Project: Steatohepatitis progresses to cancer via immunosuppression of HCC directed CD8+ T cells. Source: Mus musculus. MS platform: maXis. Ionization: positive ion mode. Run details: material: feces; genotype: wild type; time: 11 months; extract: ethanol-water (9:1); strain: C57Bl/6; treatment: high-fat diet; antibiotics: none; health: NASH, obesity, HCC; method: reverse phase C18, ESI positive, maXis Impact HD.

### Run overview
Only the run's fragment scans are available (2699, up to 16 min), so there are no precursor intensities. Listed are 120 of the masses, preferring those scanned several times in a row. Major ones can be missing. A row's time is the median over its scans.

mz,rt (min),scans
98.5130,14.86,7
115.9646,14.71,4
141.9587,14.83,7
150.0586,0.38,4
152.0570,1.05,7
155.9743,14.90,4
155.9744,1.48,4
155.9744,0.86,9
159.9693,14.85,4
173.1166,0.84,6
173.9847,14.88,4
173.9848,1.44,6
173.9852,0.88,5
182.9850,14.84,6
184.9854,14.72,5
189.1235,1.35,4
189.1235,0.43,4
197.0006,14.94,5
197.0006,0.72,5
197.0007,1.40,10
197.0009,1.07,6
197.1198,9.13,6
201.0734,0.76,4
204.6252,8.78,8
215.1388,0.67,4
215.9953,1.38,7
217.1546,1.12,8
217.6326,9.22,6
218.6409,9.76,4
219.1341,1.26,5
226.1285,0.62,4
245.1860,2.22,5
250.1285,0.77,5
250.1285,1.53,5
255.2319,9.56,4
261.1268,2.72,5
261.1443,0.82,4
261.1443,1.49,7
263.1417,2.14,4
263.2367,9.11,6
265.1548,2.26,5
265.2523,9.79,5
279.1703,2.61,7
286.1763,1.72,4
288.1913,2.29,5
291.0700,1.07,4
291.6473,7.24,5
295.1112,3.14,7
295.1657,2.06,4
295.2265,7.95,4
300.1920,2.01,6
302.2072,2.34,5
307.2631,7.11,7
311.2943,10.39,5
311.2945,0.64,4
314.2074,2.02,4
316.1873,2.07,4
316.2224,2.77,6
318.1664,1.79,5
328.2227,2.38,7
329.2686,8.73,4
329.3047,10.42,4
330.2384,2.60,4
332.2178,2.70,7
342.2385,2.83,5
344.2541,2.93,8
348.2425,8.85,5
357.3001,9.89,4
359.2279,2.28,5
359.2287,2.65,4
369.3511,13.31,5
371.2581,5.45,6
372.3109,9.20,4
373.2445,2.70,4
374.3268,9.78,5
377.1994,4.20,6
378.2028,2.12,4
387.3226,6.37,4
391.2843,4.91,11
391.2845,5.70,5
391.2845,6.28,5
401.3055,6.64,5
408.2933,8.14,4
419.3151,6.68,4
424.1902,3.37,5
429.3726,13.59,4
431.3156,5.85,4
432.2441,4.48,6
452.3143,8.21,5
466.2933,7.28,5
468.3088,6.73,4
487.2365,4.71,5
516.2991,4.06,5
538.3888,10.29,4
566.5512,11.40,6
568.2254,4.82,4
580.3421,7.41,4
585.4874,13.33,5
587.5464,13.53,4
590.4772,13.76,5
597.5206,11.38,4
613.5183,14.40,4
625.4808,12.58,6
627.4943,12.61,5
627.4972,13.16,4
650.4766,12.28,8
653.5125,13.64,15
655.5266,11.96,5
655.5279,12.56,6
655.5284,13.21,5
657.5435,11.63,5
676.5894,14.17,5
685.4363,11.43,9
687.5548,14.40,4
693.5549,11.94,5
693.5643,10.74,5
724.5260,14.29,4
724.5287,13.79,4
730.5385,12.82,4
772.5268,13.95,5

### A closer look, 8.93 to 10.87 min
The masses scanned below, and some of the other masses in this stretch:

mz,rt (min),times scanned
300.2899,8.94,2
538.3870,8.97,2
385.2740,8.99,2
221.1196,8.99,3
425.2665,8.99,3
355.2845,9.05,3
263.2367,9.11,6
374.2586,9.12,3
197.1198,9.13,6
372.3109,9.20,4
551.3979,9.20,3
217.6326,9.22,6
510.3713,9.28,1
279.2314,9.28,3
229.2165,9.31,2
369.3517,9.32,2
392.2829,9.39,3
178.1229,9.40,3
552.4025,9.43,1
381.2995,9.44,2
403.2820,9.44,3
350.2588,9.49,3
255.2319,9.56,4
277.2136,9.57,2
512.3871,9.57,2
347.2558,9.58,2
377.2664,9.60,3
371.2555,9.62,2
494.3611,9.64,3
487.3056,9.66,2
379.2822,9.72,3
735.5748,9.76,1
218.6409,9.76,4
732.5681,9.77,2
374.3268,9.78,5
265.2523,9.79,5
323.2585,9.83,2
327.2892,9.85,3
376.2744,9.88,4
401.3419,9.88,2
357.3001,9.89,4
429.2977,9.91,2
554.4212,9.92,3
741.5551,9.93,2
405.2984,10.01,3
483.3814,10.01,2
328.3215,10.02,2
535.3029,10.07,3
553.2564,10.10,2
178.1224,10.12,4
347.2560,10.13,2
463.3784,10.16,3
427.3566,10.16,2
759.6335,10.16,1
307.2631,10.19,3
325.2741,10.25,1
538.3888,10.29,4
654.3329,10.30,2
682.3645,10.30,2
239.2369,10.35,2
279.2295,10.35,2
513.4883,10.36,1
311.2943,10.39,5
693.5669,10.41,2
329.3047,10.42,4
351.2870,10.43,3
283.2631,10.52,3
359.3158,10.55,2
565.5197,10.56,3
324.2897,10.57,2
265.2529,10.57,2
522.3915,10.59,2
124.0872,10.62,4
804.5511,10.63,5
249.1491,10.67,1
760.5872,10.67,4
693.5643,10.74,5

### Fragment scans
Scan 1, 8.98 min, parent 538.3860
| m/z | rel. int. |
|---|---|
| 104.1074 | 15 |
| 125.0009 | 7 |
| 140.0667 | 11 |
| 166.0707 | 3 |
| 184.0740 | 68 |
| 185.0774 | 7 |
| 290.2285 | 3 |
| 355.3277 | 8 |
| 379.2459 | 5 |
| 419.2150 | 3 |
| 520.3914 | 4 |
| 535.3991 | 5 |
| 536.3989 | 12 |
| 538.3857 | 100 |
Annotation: [M+H]+ of LPC 19:0, C27H56NO7P (rule-based lipid annotation).
Fragment ions:
  104.1074 C5H14NO+
  125.0009 C2H6O4P+
  184.0740 C5H15NO4P+
  538.3857 C27H57NO7P+ precursor

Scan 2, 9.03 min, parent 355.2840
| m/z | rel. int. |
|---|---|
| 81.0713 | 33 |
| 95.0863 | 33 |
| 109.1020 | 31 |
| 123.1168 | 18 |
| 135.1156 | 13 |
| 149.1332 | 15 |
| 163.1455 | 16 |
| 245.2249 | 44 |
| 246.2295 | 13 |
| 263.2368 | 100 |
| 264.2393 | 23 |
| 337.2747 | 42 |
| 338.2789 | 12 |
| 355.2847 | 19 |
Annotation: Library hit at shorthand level: MG 18:2 | C21H38O4 | [M+H]+. Double-bond position and branching are not determined.
Fragment ions:
  95.0863 C7H11+
  109.1020 C8H13+
  123.1168 C9H15+
  149.1332 C11H17+
  263.2368 C18H31O+
  337.2747 C21H37O3+
  355.2847 C21H39O4+ precursor

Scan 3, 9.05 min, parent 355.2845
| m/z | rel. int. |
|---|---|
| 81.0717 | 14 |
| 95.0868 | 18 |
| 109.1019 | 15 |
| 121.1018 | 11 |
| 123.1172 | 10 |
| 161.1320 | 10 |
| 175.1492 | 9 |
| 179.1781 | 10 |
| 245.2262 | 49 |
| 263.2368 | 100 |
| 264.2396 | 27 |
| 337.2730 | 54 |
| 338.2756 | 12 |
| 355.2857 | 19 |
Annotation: Lipid MG 18:2 (C21H38O4, [M+H]+), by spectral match. Double-bond position and branching are not determined.
Fragment ions:
  109.1019 C8H13+
  121.1018 C9H13+
  123.1172 C9H15+
  161.1320 C12H17+
  175.1492 C13H19+
  245.2262 C18H29+
  263.2368 C18H31O+
  337.2730 C21H37O3+
  355.2857 C21H39O4+ precursor

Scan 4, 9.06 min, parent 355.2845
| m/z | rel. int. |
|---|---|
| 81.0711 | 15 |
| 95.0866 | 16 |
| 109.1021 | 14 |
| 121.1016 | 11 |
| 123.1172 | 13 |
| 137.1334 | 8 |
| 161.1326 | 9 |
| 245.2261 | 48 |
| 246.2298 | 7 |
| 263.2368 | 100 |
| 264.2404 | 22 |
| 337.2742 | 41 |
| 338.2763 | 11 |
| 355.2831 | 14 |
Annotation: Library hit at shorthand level: MG 18:2 | C21H38O4 | [M+H]+.
Fragment ions:
  95.0866 C7H11+
  109.1021 C8H13+
  121.1016 C9H13+
  123.1172 C9H15+
  137.1334 C10H17+
  161.1326 C12H17+
  245.2261 C18H29+
  263.2368 C18H31O+
  337.2742 C21H37O3+
  355.2831 C21H39O4+ precursor

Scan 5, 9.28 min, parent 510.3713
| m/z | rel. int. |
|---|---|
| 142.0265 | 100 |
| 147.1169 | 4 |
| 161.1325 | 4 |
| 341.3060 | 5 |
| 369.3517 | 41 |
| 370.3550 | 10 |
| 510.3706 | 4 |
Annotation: Level 3: C29H52NO4P | [M+H]+ | CC(C)CCCC(C)C1CCC2C3CC=C4CC(OP(=O)(O)OCCN)CCC4(C)C3CCC12C or isomer.
Fragment ions:
  142.0265 C2H9NO4P+
  147.1169 C11H15+
  161.1325 C12H17+
  369.3517 C27H45+
  510.3706 C29H53NO4P+ precursor

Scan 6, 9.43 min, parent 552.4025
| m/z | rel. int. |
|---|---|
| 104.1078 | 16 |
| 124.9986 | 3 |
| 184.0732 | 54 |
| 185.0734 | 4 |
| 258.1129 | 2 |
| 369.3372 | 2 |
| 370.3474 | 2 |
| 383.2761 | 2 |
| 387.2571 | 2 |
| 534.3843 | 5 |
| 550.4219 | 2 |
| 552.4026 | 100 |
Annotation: Lipid: LPC 20:0 (C28H58NO7P, [M+H]+). Branching and the place of the chain on the backbone are not determined.
Fragment ions:
  104.1078 C5H14NO+
  184.0732 C5H15NO4P+
  552.4026 C28H59NO7P+ precursor

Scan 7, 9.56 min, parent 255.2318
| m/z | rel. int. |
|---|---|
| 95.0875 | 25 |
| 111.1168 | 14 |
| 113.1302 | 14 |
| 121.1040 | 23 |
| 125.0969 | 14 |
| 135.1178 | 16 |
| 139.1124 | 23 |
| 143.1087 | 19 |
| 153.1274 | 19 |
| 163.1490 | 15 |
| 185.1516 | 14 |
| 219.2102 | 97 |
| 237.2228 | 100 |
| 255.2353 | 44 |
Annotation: Composition C16H31O2+; not identified further. (p = 1.00).
Fragment ions:
  111.1168 C8H15+
  125.0969 C8H13O+
  135.1178 C10H15+
  139.1124 C9H15O+
  153.1274 C10H17O+
  219.2102 C16H27+
  237.2228 C16H29O+
  255.2353 C16H31O2+ precursor
Structure candidates for C16H30O2 [M+H]+, most likely first:
  11% 5-hexadecanolide, CCCCCCCCCCCC1CCCC(=O)O1
  89% something else

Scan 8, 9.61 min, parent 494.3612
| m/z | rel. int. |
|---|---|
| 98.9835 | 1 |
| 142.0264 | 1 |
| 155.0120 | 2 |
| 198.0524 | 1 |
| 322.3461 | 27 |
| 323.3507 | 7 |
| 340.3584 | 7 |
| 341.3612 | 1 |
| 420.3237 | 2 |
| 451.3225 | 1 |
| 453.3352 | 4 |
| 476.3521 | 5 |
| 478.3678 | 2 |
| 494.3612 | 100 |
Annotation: [M+H]+ of LPE O-20:1, C25H52NO6P; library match, given at the level the spectrum supports.
Fragment ions:
  198.0524 C5H13NO5P+
  322.3461 C22H44N+
  340.3584 C22H46NO+
  420.3237 C22H47NO4P+
  476.3521 C25H51NO5P+
  494.3612 C25H53NO6P+ precursor

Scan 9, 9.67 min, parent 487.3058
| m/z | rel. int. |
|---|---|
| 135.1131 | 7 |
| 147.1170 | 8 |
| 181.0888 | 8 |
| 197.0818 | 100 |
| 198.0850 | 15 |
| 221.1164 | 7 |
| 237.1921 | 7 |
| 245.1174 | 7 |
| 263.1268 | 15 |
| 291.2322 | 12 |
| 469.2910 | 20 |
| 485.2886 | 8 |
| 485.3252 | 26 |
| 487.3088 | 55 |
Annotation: Composition C29H43O6+; not identified further. (p = 0.96).
Fragment ions:
  147.1170 C11H15+
  197.0818 C10H13O4+
  245.1174 C15H17O3+
  291.2322 C19H31O2+
  487.3088 C29H43O6+ precursor
Structure candidates for C29H42O6 [M+H]+, most likely first:
  14% Kendomycin, CC1=CC(C)CCC2OC(C3=C(O)C(=O)C(C)=C4OC(O)(C=C43)C(C)CC(C)C1)C(C)C(O)C2C
  86% something else

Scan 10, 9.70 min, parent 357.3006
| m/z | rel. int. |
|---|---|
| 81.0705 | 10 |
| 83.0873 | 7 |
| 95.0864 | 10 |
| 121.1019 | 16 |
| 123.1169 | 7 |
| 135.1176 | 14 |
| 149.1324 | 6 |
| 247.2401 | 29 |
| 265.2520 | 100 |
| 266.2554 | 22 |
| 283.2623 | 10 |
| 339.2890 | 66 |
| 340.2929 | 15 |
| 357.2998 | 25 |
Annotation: MG 18:1, C21H40O4, [M+H]+ (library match). Double-bond position and branching are not determined.
Fragment ions:
  81.0705 C6H9+
  95.0864 C7H11+
  121.1019 C9H13+
  123.1169 C9H15+
  135.1176 C10H15+
  149.1324 C11H17+
  265.2520 C18H33O+
  339.2890 C21H39O3+
  357.2998 C21H41O4+ precursor

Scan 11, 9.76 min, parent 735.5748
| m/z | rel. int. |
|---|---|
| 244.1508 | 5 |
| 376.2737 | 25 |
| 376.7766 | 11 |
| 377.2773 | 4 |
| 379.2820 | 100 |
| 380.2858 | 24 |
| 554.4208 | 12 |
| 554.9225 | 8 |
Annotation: Composition C42H80NaO8+; not identified further. (p = 0.95). Likely class: Glycerolipids.
Fragment ions:
  379.2820 C21H40NaO4+
  554.4208 C32H58O7+•

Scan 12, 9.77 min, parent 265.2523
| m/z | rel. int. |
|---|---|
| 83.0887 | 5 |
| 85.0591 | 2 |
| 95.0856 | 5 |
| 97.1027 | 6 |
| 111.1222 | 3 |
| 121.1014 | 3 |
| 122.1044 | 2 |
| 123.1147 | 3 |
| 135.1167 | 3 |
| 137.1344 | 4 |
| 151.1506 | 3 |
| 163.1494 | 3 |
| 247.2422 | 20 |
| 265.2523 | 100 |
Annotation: Composition C18H33O+; not identified further. (p = 1.00).
Fragment ions:
  95.0856 C7H11+
  121.1014 C9H13+
  135.1167 C10H15+
  163.1494 C12H19+
  247.2422 C18H31+
  265.2523 C18H33O+ precursor

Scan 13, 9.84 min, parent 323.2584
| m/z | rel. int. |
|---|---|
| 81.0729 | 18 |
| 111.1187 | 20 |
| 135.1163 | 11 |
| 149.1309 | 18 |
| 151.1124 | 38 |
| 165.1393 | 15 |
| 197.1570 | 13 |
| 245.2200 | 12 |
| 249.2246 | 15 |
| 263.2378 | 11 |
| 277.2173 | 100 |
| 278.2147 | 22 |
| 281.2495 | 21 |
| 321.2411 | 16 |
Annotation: Composition C20H35O3+; not identified further. (p = 0.98).
Fragment ions:
  135.1163 C10H15+
  151.1124 C10H15O+
  263.2378 C18H31O+
  277.2173 C18H29O2+
  281.2495 C18H33O2+
Structure candidates for C20H34O3 [M+H]+, most likely first:
  8% CC1=CCCC2(C)OC2C(O)CC(C)(O)C=CC(C(C)C)CC1
  7% ethyl 9-(5-butyl-3-methylfuran-2-yl)nonanoate, CCCCc1cc(C)c(CCCCCCCCC(=O)OCC)o1
  85% something else

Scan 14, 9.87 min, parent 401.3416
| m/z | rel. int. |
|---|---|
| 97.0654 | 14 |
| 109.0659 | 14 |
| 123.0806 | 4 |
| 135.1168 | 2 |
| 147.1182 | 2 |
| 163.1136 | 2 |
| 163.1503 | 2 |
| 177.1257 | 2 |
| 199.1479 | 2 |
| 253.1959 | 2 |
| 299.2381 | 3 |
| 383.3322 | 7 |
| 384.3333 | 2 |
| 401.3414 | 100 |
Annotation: C27H45O2+; most likely C27H44O2 as [M+H]+. No structure assigned. (p = 0.94).
Fragment ions:
  97.0654 C6H9O+
  109.0659 C7H9O+
  123.0806 C8H11O+
  135.1168 C10H15+
  199.1479 C15H19+
  299.2381 C21H31O+
  383.3322 C27H43O+
  401.3414 C27H45O2+ precursor
Structure candidates for C27H44O2 [M+H]+, most likely first:
  23% CC(C)CC(O)CC(C)C1CCC2C3CCC4=CC(=O)CCC4(C)C3CCC12C
  8% 3-oxocholest-4-en-26-ol, CC(CO)CCCC(C)C1CCC2C3CCC4=CC(=O)CCC4(C)C3CCC12C
  3% CC(CCCC(C)(C)O)C1CCC2C3CC=C4CC(=O)CCC4(C)C3CCC12C
  66% something else

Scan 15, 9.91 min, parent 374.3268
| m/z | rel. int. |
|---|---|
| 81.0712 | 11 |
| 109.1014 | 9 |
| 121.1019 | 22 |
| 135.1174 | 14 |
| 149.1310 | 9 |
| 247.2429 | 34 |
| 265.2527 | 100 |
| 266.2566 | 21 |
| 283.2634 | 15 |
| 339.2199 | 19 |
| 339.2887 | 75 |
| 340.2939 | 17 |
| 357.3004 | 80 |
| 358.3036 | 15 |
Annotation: [M+NH4]+ of MG 18:1, C21H40O4. (p = 0.93).
Fragment ions:
  109.1014 C8H13+
  121.1019 C9H13+
  135.1174 C10H15+
  247.2429 C18H31+
  265.2527 C18H33O+
  283.2634 C18H35O2+
  339.2887 C21H39O3+
  357.3004 C21H41O4+

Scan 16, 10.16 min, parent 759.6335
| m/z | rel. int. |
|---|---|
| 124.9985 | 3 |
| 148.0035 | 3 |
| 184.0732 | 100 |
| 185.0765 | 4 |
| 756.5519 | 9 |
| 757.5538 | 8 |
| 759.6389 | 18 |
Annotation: [M+H]+ of SM 38:1;O2, C43H87N2O6P (rule-based lipid annotation).
Fragment ions:
  184.0732 C5H15NO4P+
  759.6389 C43H88N2O6P+ precursor

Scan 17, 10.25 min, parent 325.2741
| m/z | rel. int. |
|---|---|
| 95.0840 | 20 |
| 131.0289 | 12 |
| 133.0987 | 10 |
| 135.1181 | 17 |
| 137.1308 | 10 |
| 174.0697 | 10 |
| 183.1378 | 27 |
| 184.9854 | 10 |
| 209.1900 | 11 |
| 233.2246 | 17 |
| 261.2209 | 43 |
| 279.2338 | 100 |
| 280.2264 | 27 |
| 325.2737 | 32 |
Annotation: Composition C20H37O3+; not identified further. (p = 0.96).
Fragment ions:
  135.1181 C10H15+
  183.1378 C11H19O2+
  209.1900 C14H25O+
  261.2209 C18H29O+
  279.2338 C18H31O2+
  325.2737 C20H37O3+ precursor

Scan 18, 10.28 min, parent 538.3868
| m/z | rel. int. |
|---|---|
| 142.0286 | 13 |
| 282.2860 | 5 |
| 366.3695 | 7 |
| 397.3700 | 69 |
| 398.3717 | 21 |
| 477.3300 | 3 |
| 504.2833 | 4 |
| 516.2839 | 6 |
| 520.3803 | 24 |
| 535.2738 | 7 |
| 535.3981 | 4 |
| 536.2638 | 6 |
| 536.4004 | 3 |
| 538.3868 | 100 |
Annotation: lysophosphatidylethanolamine; LPE 22:0; C27H56NO7P; [M+H]+. Branching and the place of the chain on the backbone are not determined.
Fragment ions:
  397.3700 C25H49O3+
  538.3868 C27H57NO7P+ precursor

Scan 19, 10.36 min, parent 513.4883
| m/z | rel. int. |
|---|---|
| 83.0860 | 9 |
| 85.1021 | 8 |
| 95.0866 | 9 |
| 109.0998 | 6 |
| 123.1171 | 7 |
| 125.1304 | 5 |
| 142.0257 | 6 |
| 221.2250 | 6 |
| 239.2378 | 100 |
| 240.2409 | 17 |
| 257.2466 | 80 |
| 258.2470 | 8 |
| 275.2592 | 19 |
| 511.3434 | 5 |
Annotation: Ion formula probably C32H65O4+. This ion alone may not settle the call. (p = 0.72).
Fragment ions:
  83.0860 C6H11+
  85.1021 C6H13+
  95.0866 C7H11+
  123.1171 C9H15+
  239.2378 C16H31O+
  275.2592 C16H35O3+

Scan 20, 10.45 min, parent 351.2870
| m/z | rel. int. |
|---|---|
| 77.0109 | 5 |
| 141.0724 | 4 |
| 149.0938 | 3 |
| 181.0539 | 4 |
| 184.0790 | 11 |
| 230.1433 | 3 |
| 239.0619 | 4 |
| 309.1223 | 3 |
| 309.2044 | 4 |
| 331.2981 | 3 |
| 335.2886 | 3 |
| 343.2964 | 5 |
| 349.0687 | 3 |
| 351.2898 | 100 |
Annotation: Ion formula probably C20H40NaO3+. This ion alone may not settle the call.

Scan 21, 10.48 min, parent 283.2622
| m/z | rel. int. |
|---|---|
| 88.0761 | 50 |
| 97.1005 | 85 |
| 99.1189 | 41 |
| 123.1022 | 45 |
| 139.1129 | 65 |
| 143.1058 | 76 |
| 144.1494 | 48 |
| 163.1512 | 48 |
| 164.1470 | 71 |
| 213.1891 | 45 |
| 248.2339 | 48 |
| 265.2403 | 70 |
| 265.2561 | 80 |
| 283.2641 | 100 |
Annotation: Composition C18H35O2+; not identified further. A better scan would help confirm this. Much of the strong signal is not assigned to this ion.

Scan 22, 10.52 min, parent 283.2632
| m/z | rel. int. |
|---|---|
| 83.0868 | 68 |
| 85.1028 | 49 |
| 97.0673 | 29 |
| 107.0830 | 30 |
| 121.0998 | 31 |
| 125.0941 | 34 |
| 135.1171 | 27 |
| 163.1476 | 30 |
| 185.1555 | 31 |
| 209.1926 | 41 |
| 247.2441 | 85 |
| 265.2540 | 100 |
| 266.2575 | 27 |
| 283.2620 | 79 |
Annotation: Precursor loses H2O to 265.2540.

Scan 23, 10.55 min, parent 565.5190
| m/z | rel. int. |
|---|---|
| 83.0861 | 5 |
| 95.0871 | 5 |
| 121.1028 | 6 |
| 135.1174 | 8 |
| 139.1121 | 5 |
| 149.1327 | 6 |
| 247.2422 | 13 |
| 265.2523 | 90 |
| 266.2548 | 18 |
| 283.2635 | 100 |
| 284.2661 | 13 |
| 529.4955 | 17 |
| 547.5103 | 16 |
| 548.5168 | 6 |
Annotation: Composition C36H69O4+; not identified further. (p = 1.00).
Fragment ions:
  83.0861 C6H11+
  135.1174 C10H15+
  139.1121 C9H15O+
  149.1327 C11H17+
  247.2422 C18H31+
  265.2523 C18H33O+
  283.2635 C18H35O2+
  547.5103 C36H67O3+

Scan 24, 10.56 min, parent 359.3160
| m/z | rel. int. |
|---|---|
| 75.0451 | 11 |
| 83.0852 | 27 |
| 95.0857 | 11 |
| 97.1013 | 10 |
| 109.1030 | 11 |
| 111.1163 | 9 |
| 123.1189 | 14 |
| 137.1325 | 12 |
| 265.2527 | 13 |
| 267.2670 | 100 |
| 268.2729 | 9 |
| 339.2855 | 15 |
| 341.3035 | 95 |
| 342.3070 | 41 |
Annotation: Composition C21H43O4+; not identified further.

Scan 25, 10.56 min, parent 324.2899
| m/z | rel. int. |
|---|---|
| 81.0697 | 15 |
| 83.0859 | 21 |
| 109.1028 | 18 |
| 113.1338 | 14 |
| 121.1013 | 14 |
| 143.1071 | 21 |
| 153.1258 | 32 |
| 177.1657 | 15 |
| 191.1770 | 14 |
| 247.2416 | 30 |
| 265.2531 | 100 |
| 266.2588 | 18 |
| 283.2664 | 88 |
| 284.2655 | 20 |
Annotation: Composition C20H38NO2+; not identified further. A better scan would help confirm this.

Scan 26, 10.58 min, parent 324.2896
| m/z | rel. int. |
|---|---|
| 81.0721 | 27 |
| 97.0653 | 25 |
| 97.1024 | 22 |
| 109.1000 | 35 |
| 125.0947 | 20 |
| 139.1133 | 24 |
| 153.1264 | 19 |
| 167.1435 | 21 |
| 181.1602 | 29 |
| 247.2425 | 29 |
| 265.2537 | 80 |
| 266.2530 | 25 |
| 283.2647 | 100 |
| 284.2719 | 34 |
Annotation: Composition C20H38NO2+; not identified further. (p = 0.96).
Fragment ions:
  97.0653 C6H9O+
  97.1024 C7H13+
  167.1435 C11H19O+
  247.2425 C18H31+
  265.2537 C18H33O+
  283.2647 C18H35O2+

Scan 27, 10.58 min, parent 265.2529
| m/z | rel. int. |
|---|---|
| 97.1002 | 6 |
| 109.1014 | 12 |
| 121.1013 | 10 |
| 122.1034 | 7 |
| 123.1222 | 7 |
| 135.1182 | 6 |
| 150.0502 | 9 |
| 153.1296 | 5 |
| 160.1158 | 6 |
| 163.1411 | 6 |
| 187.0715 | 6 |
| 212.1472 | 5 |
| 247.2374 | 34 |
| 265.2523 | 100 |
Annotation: Composition C18H33O+; not identified further.

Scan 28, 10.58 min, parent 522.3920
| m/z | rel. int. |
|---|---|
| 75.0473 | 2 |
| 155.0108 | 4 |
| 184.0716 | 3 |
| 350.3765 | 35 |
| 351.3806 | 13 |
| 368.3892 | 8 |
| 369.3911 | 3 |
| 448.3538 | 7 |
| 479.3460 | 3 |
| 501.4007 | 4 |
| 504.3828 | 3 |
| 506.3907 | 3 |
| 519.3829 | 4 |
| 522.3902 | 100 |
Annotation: Composition C27H57NO6P+; not identified further.

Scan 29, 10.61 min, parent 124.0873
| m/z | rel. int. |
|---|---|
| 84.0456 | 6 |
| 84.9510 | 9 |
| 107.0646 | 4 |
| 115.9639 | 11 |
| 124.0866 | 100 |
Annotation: Ion formula probably C6H10N3+.

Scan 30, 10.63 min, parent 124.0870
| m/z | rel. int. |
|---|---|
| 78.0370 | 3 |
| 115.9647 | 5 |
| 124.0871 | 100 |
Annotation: Composition C6H10N3+; not identified further. A better scan would help confirm this.

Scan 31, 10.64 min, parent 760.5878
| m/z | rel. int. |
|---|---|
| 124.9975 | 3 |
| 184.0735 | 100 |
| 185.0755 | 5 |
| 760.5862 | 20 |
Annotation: C42H83NO8P+; most likely C42H82NO8P as [M+H]+. No structure assigned. A better scan would help confirm this. (p = 0.87).
Fragment ions:
  184.0735 C5H15NO4P+
  760.5862 C42H83NO8P+ precursor

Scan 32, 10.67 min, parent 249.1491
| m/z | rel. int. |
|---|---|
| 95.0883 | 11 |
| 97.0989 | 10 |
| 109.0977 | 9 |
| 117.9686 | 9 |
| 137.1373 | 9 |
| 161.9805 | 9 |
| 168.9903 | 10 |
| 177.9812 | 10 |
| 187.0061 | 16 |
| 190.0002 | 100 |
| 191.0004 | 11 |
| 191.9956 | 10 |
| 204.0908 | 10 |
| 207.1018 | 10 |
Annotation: Precursor loses C3H6 to 207.1018, C2H7N to 204.0908.

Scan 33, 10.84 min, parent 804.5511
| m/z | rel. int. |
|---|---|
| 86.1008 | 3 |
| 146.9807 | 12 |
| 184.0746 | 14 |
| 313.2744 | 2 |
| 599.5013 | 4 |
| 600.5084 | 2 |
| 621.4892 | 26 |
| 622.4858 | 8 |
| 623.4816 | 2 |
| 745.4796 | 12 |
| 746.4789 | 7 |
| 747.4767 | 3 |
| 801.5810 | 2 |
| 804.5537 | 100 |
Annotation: This mass peaks at the same time as that of scan 31, and the two masses fit one molecule, C42H82NO8P, as [M+H]+ there and [M+2Na-H]+ here. Going by this scan only: Tentatively the lipid PC 36:4 (C44H80NO8P, [M+Na]+). (p = 0.59).
Fragment ions:
  313.2744 C19H37O3+
  599.5013 C37H68NaO4+
  600.5084 C33H72NNaO4P+
  745.4796 C41H71NaO8P+
  746.4789 C40H70NNaO8P+
  804.5537 C44H80NNaO8P+ precursor

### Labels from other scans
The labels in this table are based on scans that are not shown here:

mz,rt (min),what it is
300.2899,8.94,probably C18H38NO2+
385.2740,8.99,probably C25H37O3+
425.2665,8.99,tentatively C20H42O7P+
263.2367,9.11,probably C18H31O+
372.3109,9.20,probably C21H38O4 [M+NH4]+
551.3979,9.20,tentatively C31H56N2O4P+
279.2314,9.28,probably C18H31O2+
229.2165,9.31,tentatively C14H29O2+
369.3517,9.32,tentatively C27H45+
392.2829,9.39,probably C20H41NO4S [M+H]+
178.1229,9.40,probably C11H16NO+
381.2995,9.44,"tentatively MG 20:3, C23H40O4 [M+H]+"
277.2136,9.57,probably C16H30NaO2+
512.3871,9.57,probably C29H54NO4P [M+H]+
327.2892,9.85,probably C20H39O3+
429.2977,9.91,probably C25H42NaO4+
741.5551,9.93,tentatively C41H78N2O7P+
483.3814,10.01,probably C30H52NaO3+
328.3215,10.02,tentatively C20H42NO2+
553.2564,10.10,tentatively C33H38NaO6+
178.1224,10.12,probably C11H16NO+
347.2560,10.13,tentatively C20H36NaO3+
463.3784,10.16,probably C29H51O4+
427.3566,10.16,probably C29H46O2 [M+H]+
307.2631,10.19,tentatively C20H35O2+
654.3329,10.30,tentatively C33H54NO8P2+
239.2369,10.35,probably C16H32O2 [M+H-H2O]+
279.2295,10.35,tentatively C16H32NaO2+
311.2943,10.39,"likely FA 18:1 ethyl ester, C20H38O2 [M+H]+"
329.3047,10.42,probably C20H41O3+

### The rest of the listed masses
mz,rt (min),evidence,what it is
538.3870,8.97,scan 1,"LPC 19:0, C27H56NO7P [M+H]+"
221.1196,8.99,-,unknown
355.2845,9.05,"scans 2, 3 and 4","putatively MG 18:2, C21H38O4 [M+H]+"
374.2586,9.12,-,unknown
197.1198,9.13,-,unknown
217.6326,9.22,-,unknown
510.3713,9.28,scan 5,"tentatively CC(C)CCCC(C)C1CCC2C3CC=C4CC(OP(=O)(O)OCCN)CCC4(C)C3CCC12C or an isomer, C29H52NO4P [M+H]+"
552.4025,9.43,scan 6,"LPC 20:0, C28H58NO7P [M+H]+"
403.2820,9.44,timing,probably [M+Na]+ of the molecule that gives 381.2995 (tentatively MG 20:3)
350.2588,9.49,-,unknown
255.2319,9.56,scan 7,C16H31O2+
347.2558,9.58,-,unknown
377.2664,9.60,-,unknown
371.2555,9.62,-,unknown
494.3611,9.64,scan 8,"putatively LPE O-20:1, C25H52NO6P [M+H]+"
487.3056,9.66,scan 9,C29H43O6+
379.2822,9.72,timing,probably [M+Na]+ of the molecule that gives 374.3268 (MG 18:1)
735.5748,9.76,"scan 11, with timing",probably [2M+Na]+ of the molecule that gives 374.3268 (MG 18:1)
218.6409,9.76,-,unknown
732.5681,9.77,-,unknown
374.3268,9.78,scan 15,"MG 18:1, C21H40O4 [M+NH4]+"
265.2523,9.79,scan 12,C18H33O+
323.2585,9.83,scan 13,C20H35O3+
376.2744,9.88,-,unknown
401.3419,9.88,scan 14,probably C27H44O2 [M+H]+
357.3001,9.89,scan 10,"putatively MG 18:1, C21H40O4 [M+H]+"
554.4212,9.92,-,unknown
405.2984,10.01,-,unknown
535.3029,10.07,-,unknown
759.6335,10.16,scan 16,"SM 38:1;O2, C43H87N2O6P [M+H]+"
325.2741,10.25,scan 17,C20H37O3+
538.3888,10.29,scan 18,"LPE 22:0, C27H56NO7P [M+H]+"
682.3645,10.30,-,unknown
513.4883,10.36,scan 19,tentatively C32H65O4+
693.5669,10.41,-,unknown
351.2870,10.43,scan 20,tentatively C20H40NaO3+
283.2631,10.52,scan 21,probably C18H35O2+ (the spectrum may be mixed)
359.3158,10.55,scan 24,probably C21H43O4+
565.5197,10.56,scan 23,C36H69O4+
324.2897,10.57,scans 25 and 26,probably C20H38NO2+
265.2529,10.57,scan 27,probably C18H33O+
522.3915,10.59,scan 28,probably C27H57NO6P+
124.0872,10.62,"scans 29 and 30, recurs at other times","tentatively C6H10N3+ (perhaps background, or a peak's tail)"
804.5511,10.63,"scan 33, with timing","tentatively PC 36:4, C44H80NO8P [M+Na]+, though it may just be [M+2Na-H]+ of the molecule that gives 760.5872 (C42H82NO8P)"
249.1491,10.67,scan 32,unknown
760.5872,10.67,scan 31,probably C42H82NO8P [M+H]+
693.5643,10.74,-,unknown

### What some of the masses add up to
- At 9.44 min, 2 masses probably come from one molecule, tentatively MG 20:3 (C23H40O4): 381.2995 [M+H]+ and 403.2820 [M+Na]+.
- At 9.78 min, 3 masses probably come from one molecule, MG 18:1 (C21H40O4): 374.3268 [M+NH4]+, 379.2822 [M+Na]+ and 735.5748 [2M+Na]+.